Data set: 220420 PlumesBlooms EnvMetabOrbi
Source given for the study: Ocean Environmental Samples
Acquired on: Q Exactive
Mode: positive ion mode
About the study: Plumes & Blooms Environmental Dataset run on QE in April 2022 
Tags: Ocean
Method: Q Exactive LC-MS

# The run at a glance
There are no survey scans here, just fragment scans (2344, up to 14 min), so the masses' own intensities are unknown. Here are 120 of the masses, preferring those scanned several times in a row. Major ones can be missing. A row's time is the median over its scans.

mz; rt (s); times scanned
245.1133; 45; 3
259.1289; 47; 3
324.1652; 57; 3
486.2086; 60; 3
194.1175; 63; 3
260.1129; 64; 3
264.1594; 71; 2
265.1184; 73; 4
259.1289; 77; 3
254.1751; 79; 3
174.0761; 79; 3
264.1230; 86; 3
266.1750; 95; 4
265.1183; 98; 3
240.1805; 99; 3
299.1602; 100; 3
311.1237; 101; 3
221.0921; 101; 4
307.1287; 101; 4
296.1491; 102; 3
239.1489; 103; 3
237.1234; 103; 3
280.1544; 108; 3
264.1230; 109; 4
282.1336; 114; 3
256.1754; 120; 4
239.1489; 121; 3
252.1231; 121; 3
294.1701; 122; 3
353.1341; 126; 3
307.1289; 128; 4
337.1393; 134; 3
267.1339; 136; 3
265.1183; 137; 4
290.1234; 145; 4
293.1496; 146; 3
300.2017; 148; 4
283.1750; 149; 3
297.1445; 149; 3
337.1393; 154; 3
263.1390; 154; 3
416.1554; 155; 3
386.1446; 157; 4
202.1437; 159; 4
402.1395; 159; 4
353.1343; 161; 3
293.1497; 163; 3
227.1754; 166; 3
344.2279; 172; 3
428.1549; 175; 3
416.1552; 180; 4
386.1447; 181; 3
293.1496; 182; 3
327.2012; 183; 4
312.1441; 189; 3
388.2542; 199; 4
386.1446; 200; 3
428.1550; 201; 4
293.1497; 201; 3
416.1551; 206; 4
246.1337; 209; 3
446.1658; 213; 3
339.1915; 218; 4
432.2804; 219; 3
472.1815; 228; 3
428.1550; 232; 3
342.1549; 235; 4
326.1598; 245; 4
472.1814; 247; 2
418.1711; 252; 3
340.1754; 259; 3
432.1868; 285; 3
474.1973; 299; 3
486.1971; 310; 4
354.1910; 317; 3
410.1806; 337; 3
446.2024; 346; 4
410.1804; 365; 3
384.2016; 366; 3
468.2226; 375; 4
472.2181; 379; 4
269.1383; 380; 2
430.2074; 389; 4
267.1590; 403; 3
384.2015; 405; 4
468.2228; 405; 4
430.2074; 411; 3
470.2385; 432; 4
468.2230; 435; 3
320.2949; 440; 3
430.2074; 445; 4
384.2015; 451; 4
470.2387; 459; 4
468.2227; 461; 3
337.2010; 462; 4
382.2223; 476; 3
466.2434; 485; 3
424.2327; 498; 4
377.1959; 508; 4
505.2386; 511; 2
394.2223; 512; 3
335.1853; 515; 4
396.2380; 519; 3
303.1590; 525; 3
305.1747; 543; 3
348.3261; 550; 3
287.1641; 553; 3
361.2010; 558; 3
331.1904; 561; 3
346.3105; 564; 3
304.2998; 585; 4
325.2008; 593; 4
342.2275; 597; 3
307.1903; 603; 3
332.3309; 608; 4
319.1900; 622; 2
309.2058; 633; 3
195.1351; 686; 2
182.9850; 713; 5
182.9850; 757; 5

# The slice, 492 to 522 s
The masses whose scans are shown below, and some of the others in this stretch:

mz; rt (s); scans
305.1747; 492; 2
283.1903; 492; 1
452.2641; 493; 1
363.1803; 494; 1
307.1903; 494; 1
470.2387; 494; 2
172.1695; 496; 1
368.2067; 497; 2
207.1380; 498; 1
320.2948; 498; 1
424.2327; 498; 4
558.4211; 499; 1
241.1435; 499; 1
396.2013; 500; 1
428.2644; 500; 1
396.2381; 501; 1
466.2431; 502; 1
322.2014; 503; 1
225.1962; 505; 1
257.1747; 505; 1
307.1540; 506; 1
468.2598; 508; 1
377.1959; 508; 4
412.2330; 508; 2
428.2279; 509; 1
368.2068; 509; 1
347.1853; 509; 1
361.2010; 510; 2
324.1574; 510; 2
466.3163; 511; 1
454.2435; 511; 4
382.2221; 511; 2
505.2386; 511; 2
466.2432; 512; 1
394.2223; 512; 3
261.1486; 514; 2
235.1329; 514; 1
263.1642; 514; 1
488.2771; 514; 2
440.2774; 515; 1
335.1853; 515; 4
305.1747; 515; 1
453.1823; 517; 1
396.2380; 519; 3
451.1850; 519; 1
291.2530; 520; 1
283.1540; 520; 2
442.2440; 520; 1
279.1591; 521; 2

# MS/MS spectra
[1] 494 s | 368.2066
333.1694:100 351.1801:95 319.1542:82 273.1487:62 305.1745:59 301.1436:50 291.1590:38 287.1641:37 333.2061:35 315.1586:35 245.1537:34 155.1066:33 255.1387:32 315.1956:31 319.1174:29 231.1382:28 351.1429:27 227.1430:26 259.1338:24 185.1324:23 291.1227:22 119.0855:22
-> Likely formula C19H26O6 ([M+NH4]+, ion C19H30NO6+).
Peak assignments:
  119.0855 C9H11+
  155.1066 C9H15O2+
  185.1324 C14H17+ loss of C5H13NO6
  227.1430 C16H19O+
  231.1382 C15H19O2+ loss of C4H11NO4
  245.1537 C16H21O2+ loss of C3H9NO4
  255.1387 C17H19O2+
  259.1338 C16H19O3+
  273.1487 C17H21O3+
  287.1641 C18H23O3+
  291.1227 C16H19O5+
  291.1590 C17H23O4+ loss of C2H7NO2
  301.1436 C18H21O4+
  305.1745 C18H25O4+ loss of CH5NO2
  315.1586 C19H23O4+ loss of 2 H2O + NH3
  319.1542 C18H23O5+
  333.1694 C19H25O5+ loss of H2O + NH3
  351.1801 C19H27O6+ loss of NH3

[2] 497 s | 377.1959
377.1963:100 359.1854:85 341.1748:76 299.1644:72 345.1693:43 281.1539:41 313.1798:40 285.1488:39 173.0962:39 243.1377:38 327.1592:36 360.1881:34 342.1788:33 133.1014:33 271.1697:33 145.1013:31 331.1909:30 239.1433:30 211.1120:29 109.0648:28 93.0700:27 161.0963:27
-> Composition C21H29O6+; not identified further.
Peak assignments:
  93.0700 C7H9+
  109.0648 C7H9O+
  133.1014 C10H13+
  145.1013 C11H13+
  161.0963 C11H13O+
  173.0962 C12H13O+
  211.1120 C15H15O+ loss of C6H14O5
  239.1433 C17H19O+ loss of C4H10O5
  243.1377 C16H19O2+ loss of C5H10O4
  271.1697 C18H23O2+ loss of C3H6O4
  281.1539 C19H21O2+
  285.1488 C18H21O3+ loss of C3H8O3
  299.1644 C19H23O3+ loss of C2H6O3
  313.1798 C20H25O3+ loss of CH2O2 + H2O
  327.1592 C20H23O4+
  331.1909 C20H27O4+ loss of CH2O2
  341.1748 C21H25O4+ loss of 2 H2O
  345.1693 C20H25O5+ loss of CH4O
  359.1854 C21H27O5+ loss of H2O
  377.1963 C21H29O6+ (precursor)

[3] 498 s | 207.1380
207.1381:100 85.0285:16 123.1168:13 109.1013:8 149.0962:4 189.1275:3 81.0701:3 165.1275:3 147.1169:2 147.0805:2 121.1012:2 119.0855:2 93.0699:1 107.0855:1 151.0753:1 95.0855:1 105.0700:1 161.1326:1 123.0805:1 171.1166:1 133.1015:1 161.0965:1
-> Composition C13H19O2+; not identified further.
Peak assignments:
  81.0701 C6H9+ loss of C7H10O2
  85.0285 C4H5O2+ loss of C9H14
  93.0699 C7H9+ loss of C6H10O2
  95.0855 C7H11+ loss of C6H8O2
  105.0700 C8H9+ loss of C5H10O2
  107.0855 C8H11+ loss of C5H8O2
  109.1013 C8H13+ loss of C5H6O2
  119.0855 C9H11+ loss of C4H8O2
  121.1012 C9H13+ loss of C4H6O2
  123.0805 C8H11O+ loss of C5H8O
  123.1168 C9H15+ loss of C4H4O2
  133.1015 C10H13+ loss of C3H6O2
  147.0805 C10H11O+ loss of C3H8O
  147.1169 C11H15+ loss of C2H4O2
  149.0962 C10H13O+ loss of C3H6O
  151.0753 C9H11O2+ loss of C4H8
  161.0965 C11H13O+ loss of C2H6O
  161.1326 C12H17+ loss of CH2O2
  165.1275 C11H17O+ loss of C2H2O
  171.1166 C13H15+ loss of 2 H2O
  189.1275 C13H17O+ loss of H2O
  207.1381 C13H19O2+ (precursor)

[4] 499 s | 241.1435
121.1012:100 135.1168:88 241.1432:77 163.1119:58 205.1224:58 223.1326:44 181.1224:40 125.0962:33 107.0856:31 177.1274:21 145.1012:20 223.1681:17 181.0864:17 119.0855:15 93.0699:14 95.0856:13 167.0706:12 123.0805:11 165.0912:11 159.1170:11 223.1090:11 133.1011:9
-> Likely formula C13H20O4 ([M+H]+, ion C13H21O4+).
Peak assignments:
  93.0699 C7H9+ loss of C6H12O4
  95.0856 C7H11+ loss of C6H10O4
  107.0856 C8H11+ loss of C5H10O4
  119.0855 C9H11+ loss of C4H10O4
  121.1012 C9H13+ loss of C4H8O4
  123.0805 C8H11O+ loss of C5H10O3
  125.0962 C8H13O+ loss of C5H8O3
  133.1011 C10H13+ loss of C3H8O4
  135.1168 C10H15+ loss of C3H6O4
  145.1012 C11H13+
  159.1170 C12H15+
  163.1119 C11H15O+ loss of C2H6O3
  165.0912 C10H13O2+ loss of C3H8O2
  167.0706 C9H11O3+ loss of C4H10O
  177.1274 C12H17O+ loss of CH2O2 + H2O
  181.0864 C10H13O3+ loss of C3H8O
  181.1224 C11H17O2+ loss of C2H4O2
  205.1224 C13H17O2+ loss of 2 H2O
  223.1326 C13H19O3+ loss of H2O
  241.1432 C13H21O4+ (precursor)

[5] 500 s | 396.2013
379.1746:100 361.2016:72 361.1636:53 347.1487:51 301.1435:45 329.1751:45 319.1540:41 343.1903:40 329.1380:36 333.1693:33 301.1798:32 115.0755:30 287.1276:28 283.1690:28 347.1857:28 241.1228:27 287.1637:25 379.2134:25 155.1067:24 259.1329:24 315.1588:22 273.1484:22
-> Likely formula C20H26O7 ([M+NH4]+, ion C20H30NO7+).
Peak assignments:
  115.0755 C6H11O2+
  155.1067 C9H15O2+
  259.1329 C16H19O3+ loss of C4H11NO4
  273.1484 C17H21O3+ loss of C3H9NO4
  283.1690 C19H23O2+
  287.1276 C17H19O4+
  287.1637 C18H23O3+ loss of C2H7NO4
  301.1435 C18H21O4+
  301.1798 C19H25O3+ loss of CH5NO4
  315.1588 C19H23O4+
  319.1540 C18H23O5+ loss of C2H7NO2
  329.1380 C19H21O5+
  333.1693 C19H25O5+ loss of CH5NO2
  347.1487 C19H23O6+
  361.1636 C20H25O6+ loss of H2O + NH3
  379.1746 C20H27O7+ loss of NH3

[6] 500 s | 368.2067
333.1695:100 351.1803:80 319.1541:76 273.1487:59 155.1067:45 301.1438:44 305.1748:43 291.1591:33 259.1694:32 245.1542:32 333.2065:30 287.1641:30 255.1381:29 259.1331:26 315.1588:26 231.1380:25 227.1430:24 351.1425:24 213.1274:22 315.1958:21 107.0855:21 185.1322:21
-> Likely formula C19H26O6 ([M+NH4]+, ion C19H30NO6+).
Peak assignments:
  107.0855 C8H11+
  155.1067 C9H15O2+
  185.1322 C14H17+ loss of C5H13NO6
  227.1430 C16H19O+
  231.1380 C15H19O2+ loss of C4H11NO4
  245.1542 C16H21O2+ loss of C3H9NO4
  255.1381 C17H19O2+
  259.1331 C16H19O3+
  259.1694 C17H23O2+ loss of C2H7NO4
  273.1487 C17H21O3+
  287.1641 C18H23O3+
  291.1591 C17H23O4+ loss of C2H7NO2
  301.1438 C18H21O4+
  305.1748 C18H25O4+ loss of CH5NO2
  315.1588 C19H23O4+ loss of 2 H2O + NH3
  319.1541 C18H23O5+
  333.1695 C19H25O5+ loss of H2O + NH3
  351.1803 C19H27O6+ loss of NH3

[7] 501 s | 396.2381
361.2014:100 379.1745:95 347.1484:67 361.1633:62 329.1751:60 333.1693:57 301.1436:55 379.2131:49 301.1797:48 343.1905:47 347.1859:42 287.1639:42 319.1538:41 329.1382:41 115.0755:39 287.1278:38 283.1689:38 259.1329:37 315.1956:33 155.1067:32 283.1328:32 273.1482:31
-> Likely formula C21H30O6 ([M+NH4]+, ion C21H34NO6+).
Peak assignments:
  115.0755 C6H11O2+
  155.1067 C9H15O2+
  283.1328 C18H19O3+
  283.1689 C19H23O2+
  287.1639 C18H23O3+
  301.1436 C18H21O4+
  301.1797 C19H25O3+
  315.1956 C20H27O3+
  319.1538 C18H23O5+
  329.1751 C20H25O4+
  333.1693 C19H25O5+
  343.1905 C21H27O4+ loss of 2 H2O + NH3
  347.1859 C20H27O5+
  361.2014 C21H29O5+ loss of H2O + NH3

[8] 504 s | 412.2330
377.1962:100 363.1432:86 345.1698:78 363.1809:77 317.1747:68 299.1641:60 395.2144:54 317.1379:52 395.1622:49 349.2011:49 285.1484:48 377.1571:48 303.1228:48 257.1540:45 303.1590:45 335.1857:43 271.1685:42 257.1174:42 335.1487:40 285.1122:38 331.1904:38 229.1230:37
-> Likely formula C21H30O7 ([M+NH4]+, ion C21H34NO7+).
Peak assignments:
  271.1685 C18H23O2+
  285.1484 C18H21O3+
  299.1641 C19H23O3+
  303.1590 C18H23O4+
  317.1379 C18H21O5+
  317.1747 C19H25O4+
  331.1904 C20H27O4+
  335.1487 C18H23O6+
  335.1857 C19H27O5+ loss of C2H7NO2
  345.1698 C20H25O5+
  349.2011 C20H29O5+ loss of CH5NO2
  363.1809 C20H27O6+
  377.1962 C21H29O6+ loss of H2O + NH3

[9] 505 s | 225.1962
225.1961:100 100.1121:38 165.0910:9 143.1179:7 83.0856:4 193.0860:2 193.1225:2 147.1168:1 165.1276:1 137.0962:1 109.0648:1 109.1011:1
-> Likely Dicyclohexylurea, O=C(NC1CCCCC1)NC1CCCCC1 (C13H24N2O, [M+H]+).
Ranked candidates for C13H24N2O [M+H]+:
  0.71 Dicyclohexylurea, O=C(NC1CCCCC1)NC1CCCCC1
  0.29 not listed
Peak assignments:
  83.0856 C6H11+ from *C1CCCCC1
  100.1121 C6H14N+ from *NC1CCCCC1
  143.1179 C7H15N2O+ from *NC(=O)NC1CCCCC1
  225.1961 C13H25N2O+ (precursor)

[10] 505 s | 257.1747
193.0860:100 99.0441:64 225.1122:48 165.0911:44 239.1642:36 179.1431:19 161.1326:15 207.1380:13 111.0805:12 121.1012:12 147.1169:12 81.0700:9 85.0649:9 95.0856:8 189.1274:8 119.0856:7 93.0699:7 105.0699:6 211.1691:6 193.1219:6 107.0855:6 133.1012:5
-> Likely formula C14H24O4 ([M+H]+, ion C14H25O4+). Some main peaks are unassigned, so the spectrum may be mixed.

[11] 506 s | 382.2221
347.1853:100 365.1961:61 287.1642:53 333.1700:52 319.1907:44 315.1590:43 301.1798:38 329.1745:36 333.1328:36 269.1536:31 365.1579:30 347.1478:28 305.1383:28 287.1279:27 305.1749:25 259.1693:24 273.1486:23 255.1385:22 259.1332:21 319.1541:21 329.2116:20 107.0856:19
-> Likely formula C20H28O6 ([M+NH4]+, ion C20H32NO6+).
Peak assignments:
  107.0856 C8H11+
  255.1385 C17H19O2+
  259.1693 C17H23O2+ loss of C3H9NO4
  269.1536 C18H21O2+
  273.1486 C17H21O3+
  287.1279 C17H19O4+
  287.1642 C18H23O3+
  301.1798 C19H25O3+
  305.1383 C17H21O5+
  305.1749 C18H25O4+ loss of C2H7NO2
  315.1590 C19H23O4+
  319.1541 C18H23O5+
  319.1907 C19H27O4+ loss of CH5NO2
  329.1745 C20H25O4+ loss of 2 H2O + NH3
  333.1700 C19H25O5+
  347.1853 C20H27O5+ loss of H2O + NH3
  365.1961 C20H29O6+ loss of NH3

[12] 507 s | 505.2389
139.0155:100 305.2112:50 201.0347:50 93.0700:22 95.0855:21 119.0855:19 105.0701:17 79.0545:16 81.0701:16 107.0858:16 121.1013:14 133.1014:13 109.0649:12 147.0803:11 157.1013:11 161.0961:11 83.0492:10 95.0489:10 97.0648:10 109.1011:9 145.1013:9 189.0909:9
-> C23H36ClF2N4O4+ fits the precursor's mass; [M+H]+ of C23H35ClF2N4O4. Structure not assigned.
Peak assignments:
  81.0701 C6H9+
  83.0492 C5H7O+
  93.0700 C7H9+
  95.0489 C6H7O+
  95.0855 C7H11+
  97.0648 C6H9O+
  109.0649 C7H9O+
  109.1011 C8H13+
  119.0855 C9H11+
  121.1013 C9H13+
  145.1013 C11H13+
  147.0803 C10H11O+
  157.1013 C12H13+
  161.0961 C11H13O+

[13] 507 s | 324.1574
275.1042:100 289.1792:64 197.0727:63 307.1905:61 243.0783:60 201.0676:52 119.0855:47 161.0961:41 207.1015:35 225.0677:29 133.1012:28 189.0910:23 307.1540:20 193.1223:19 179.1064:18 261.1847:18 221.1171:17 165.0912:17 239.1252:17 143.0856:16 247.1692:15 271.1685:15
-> Reads as calcium adduct ion (CaC12H27N3O3Na+).

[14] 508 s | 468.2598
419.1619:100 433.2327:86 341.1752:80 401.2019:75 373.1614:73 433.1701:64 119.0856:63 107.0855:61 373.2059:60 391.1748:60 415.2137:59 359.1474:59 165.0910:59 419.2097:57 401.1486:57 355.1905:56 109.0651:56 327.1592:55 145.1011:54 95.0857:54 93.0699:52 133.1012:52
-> Composition C24H38NO8+; not identified further.
Peak assignments:
  93.0699 C7H9+
  95.0857 C7H11+
  107.0855 C8H11+
  109.0651 C7H9O+
  119.0856 C9H11+
  133.1012 C10H13+
  145.1011 C11H13+
  165.0910 C10H13O2+
  341.1752 C21H25O4+
  355.1905 C22H27O4+
  391.1748 C21H27O7+

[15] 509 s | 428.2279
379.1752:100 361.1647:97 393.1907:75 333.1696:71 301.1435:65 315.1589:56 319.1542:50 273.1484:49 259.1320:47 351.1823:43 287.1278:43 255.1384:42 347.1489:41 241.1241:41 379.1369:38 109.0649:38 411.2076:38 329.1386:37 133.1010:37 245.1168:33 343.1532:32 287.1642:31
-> Likely formula C21H30O8 ([M+NH4]+, ion C21H34NO8+).
Peak assignments:
  109.0649 C7H9O+
  133.1010 C10H13+
  287.1642 C18H23O3+
  301.1435 C18H21O4+
  315.1589 C19H23O4+
  319.1542 C18H23O5+
  329.1386 C19H21O5+
  333.1696 C19H25O5+
  343.1532 C20H23O5+
  347.1489 C19H23O6+
  361.1647 C20H25O6+
  379.1752 C20H27O7+
  393.1907 C21H29O7+ loss of H2O + NH3

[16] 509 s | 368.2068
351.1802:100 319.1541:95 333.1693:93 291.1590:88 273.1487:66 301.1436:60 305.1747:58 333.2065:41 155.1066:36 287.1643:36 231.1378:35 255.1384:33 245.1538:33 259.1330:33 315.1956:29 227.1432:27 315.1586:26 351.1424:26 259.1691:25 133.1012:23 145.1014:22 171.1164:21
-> Likely formula C19H26O6 ([M+NH4]+, ion C19H30NO6+).
Peak assignments:
  133.1012 C10H13+
  145.1014 C11H13+
  155.1066 C9H15O2+
  171.1164 C13H15+ loss of C6H15NO6
  227.1432 C16H19O+
  231.1378 C15H19O2+ loss of C4H11NO4
  245.1538 C16H21O2+ loss of C3H9NO4
  255.1384 C17H19O2+
  259.1330 C16H19O3+
  259.1691 C17H23O2+ loss of C2H7NO4
  273.1487 C17H21O3+
  287.1643 C18H23O3+
  291.1590 C17H23O4+ loss of C2H7NO2
  301.1436 C18H21O4+
  305.1747 C18H25O4+ loss of CH5NO2
  315.1586 C19H23O4+ loss of 2 H2O + NH3
  319.1541 C18H23O5+
  333.1693 C19H25O5+ loss of H2O + NH3
  351.1802 C19H27O6+ loss of NH3

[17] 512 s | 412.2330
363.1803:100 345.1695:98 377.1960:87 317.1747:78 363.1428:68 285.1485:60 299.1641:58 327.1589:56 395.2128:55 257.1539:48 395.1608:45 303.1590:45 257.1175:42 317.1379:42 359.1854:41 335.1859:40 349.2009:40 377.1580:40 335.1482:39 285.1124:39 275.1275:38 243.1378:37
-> Likely formula C21H30O7 ([M+NH4]+, ion C21H34NO7+).
Peak assignments:
  285.1485 C18H21O3+
  299.1641 C19H23O3+
  303.1590 C18H23O4+
  317.1379 C18H21O5+
  317.1747 C19H25O4+
  327.1589 C20H23O4+
  335.1482 C18H23O6+
  335.1859 C19H27O5+ loss of C2H7NO2
  345.1695 C20H25O5+
  349.2009 C20H29O5+ loss of CH5NO2
  359.1854 C21H27O5+ loss of 2 H2O + NH3
  363.1803 C20H27O6+
  377.1960 C21H29O6+ loss of H2O + NH3

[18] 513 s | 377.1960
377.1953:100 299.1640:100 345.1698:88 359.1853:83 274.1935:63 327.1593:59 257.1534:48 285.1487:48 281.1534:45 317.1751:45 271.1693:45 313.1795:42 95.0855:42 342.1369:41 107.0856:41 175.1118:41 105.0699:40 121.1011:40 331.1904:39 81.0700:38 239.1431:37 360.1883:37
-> Comes out with scan 8, and the two masses fit one molecule, C21H30O7, as [M+NH4]+ there and [M+H-H2O]+ here. That would make the ion C21H29O6+.
Peak assignments:
  81.0700 C6H9+
  95.0855 C7H11+
  105.0699 C8H9+
  107.0856 C8H11+
  121.1011 C9H13+
  175.1118 C12H15O+
  239.1431 C17H19O+ loss of C4H10O5
  257.1534 C17H21O2+ loss of C4H8O4
  271.1693 C18H23O2+ loss of C3H6O4
  274.1935 C18H26O2+•
  281.1534 C19H21O2+
  285.1487 C18H21O3+ loss of C3H8O3
  299.1640 C19H23O3+ loss of C2H6O3
  313.1795 C20H25O3+ loss of CH2O2 + H2O
  317.1751 C19H25O4+ loss of C2H4O2
  327.1593 C20H23O4+
  331.1904 C20H27O4+ loss of CH2O2
  345.1698 C20H25O5+ loss of CH4O
  359.1853 C21H27O5+ loss of H2O
  377.1953 C21H29O6+ (precursor)

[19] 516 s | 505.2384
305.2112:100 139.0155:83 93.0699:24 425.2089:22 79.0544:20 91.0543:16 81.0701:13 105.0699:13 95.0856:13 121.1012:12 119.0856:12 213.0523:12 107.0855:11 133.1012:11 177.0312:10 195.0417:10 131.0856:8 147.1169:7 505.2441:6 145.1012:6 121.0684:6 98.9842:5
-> Fragments with one fitting formula: 147.1169 C11H15+, 145.1012 C11H13+, 133.1012 C10H13+, 131.0856 C10H11+, 121.1012 C9H13+, 119.0856 C9H11+, 107.0855 C8H11+, 105.0699 C8H9+, 95.0856 C7H11+, 93.0699 C7H9+, 91.0543 C7H7+, 81.0701 C6H9+, 79.0544 C6H7+. Often a marker: 91.0543 (benzyl or tropylium); isomers are possible. No formula scored well. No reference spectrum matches.

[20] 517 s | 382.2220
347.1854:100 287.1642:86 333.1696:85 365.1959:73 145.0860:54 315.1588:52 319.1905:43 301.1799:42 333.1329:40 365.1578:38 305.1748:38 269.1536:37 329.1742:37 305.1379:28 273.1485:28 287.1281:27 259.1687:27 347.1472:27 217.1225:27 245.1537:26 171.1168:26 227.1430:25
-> Likely formula C20H28O6 ([M+NH4]+, ion C20H32NO6+).
Peak assignments:
  145.0860 C7H13O3+
  171.1168 C13H15+
  217.1225 C14H17O2+ loss of C6H15NO4
  245.1537 C16H21O2+ loss of C4H11NO4
  259.1687 C17H23O2+ loss of C3H9NO4
  269.1536 C18H21O2+
  273.1485 C17H21O3+
  287.1281 C17H19O4+
  287.1642 C18H23O3+
  301.1799 C19H25O3+
  305.1379 C17H21O5+
  305.1748 C18H25O4+ loss of C2H7NO2
  315.1588 C19H23O4+
  319.1905 C19H27O4+ loss of CH5NO2
  329.1742 C20H25O4+ loss of 2 H2O + NH3
  333.1696 C19H25O5+
  347.1854 C20H27O5+ loss of H2O + NH3
  365.1959 C20H29O6+ loss of NH3

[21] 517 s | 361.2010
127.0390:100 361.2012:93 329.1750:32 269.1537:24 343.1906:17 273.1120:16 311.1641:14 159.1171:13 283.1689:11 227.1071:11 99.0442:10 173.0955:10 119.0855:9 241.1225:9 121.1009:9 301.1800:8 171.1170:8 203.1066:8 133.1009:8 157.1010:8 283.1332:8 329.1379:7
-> Composition C21H29O5+; not identified further.
Peak assignments:
  99.0442 C5H7O2+
  119.0855 C9H11+
  121.1009 C9H13+
  127.0390 C6H7O3+
  133.1009 C10H13+
  157.1010 C12H13+
  159.1171 C12H15+
  171.1170 C13H15+ loss of C8H14O5
  173.0955 C12H13O+ loss of C9H16O4
  203.1066 C13H15O2+ loss of C8H14O3
  227.1071 C15H15O2+ loss of C6H14O3
  241.1225 C16H17O2+ loss of C5H12O3
  269.1537 C18H21O2+ loss of C3H8O3
  273.1120 C16H17O4+ loss of C5H12O
  283.1332 C18H19O3+
  283.1689 C19H23O2+ loss of C2H6O3
  301.1800 C19H25O3+ loss of C2H4O2
  311.1641 C20H23O3+
  329.1750 C20H25O4+ loss of CH4O
  343.1906 C21H27O4+ loss of H2O
  361.2012 C21H29O5+ (precursor)

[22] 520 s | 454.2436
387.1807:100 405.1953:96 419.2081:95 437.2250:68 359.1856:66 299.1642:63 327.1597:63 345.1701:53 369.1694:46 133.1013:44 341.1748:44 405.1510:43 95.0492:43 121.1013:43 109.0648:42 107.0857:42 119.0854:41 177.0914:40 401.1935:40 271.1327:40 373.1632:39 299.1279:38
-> Likely formula C23H32O8 ([M+NH4]+, ion C23H36NO8+).
Peak assignments:
  95.0492 C6H7O+
  107.0857 C8H11+
  109.0648 C7H9O+
  119.0854 C9H11+
  121.1013 C9H13+
  133.1013 C10H13+
  177.0914 C11H13O2+
  327.1597 C20H23O4+
  341.1748 C21H25O4+
  345.1701 C20H25O5+
  359.1856 C21H27O5+
  369.1694 C22H25O5+
  387.1807 C22H27O6+

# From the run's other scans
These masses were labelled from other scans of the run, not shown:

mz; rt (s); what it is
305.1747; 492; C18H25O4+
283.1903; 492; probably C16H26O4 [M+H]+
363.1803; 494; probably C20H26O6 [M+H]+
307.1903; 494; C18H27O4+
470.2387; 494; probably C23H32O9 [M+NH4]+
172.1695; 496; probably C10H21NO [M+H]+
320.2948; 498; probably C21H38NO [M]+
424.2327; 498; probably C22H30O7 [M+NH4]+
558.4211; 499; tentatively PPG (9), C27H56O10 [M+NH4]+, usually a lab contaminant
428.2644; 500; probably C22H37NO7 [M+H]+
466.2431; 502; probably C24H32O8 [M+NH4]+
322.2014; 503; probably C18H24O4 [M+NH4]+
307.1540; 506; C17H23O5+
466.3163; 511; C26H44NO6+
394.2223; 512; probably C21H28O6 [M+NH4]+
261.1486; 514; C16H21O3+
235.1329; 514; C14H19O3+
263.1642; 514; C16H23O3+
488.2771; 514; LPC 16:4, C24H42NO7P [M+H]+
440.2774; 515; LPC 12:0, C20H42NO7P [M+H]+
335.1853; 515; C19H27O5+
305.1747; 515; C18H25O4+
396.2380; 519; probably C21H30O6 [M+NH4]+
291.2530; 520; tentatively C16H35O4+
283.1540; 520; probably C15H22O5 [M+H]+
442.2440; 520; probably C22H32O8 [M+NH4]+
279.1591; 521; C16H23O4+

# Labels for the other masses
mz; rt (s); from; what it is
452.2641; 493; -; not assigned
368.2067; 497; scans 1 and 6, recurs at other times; probably C19H26O6 [M+NH4]+ (perhaps background, or a peak's tail)
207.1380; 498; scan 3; C13H19O2+
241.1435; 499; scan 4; probably C13H20O4 [M+H]+
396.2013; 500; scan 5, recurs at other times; probably C20H26O7 [M+NH4]+ (perhaps background, or a peak's tail)
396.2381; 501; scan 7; probably C21H30O6 [M+NH4]+
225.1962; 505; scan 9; likely Dicyclohexylurea, C13H24N2O [M+H]+, usually a lab contaminant
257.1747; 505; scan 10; probably C14H24O4 [M+H]+ (the spectrum may be mixed)
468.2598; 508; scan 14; C24H38NO8+
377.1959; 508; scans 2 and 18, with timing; probably [M+H-H2O]+ of the molecule that gives 412.2330 (C21H30O7)
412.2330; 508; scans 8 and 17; probably C21H30O7 [M+NH4]+
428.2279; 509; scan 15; probably C21H30O8 [M+NH4]+
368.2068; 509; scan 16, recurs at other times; probably C19H26O6 [M+NH4]+ (perhaps background, or a peak's tail)
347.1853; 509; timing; probably [M+H-H2O]+ of the molecule that gives 382.2221 (C20H28O6)
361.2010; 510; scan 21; C21H29O5+
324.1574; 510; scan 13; probably a calcium adduct ion
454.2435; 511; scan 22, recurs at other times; probably C23H32O8 [M+NH4]+ (perhaps background, or a peak's tail)
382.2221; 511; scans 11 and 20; probably C20H28O6 [M+NH4]+
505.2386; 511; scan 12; probably C23H35ClF2N4O4 [M+H]+
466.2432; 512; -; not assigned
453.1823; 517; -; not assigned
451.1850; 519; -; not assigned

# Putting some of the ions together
- At 508 s, 2 masses probably come from one molecule, C21H30O7: 412.2330 [M+NH4]+ and 377.1959 [M+H-H2O]+.
- At 511 s, 2 masses probably come from one molecule, C20H28O6: 382.2221 [M+NH4]+ and 347.1853 [M+H-H2O]+.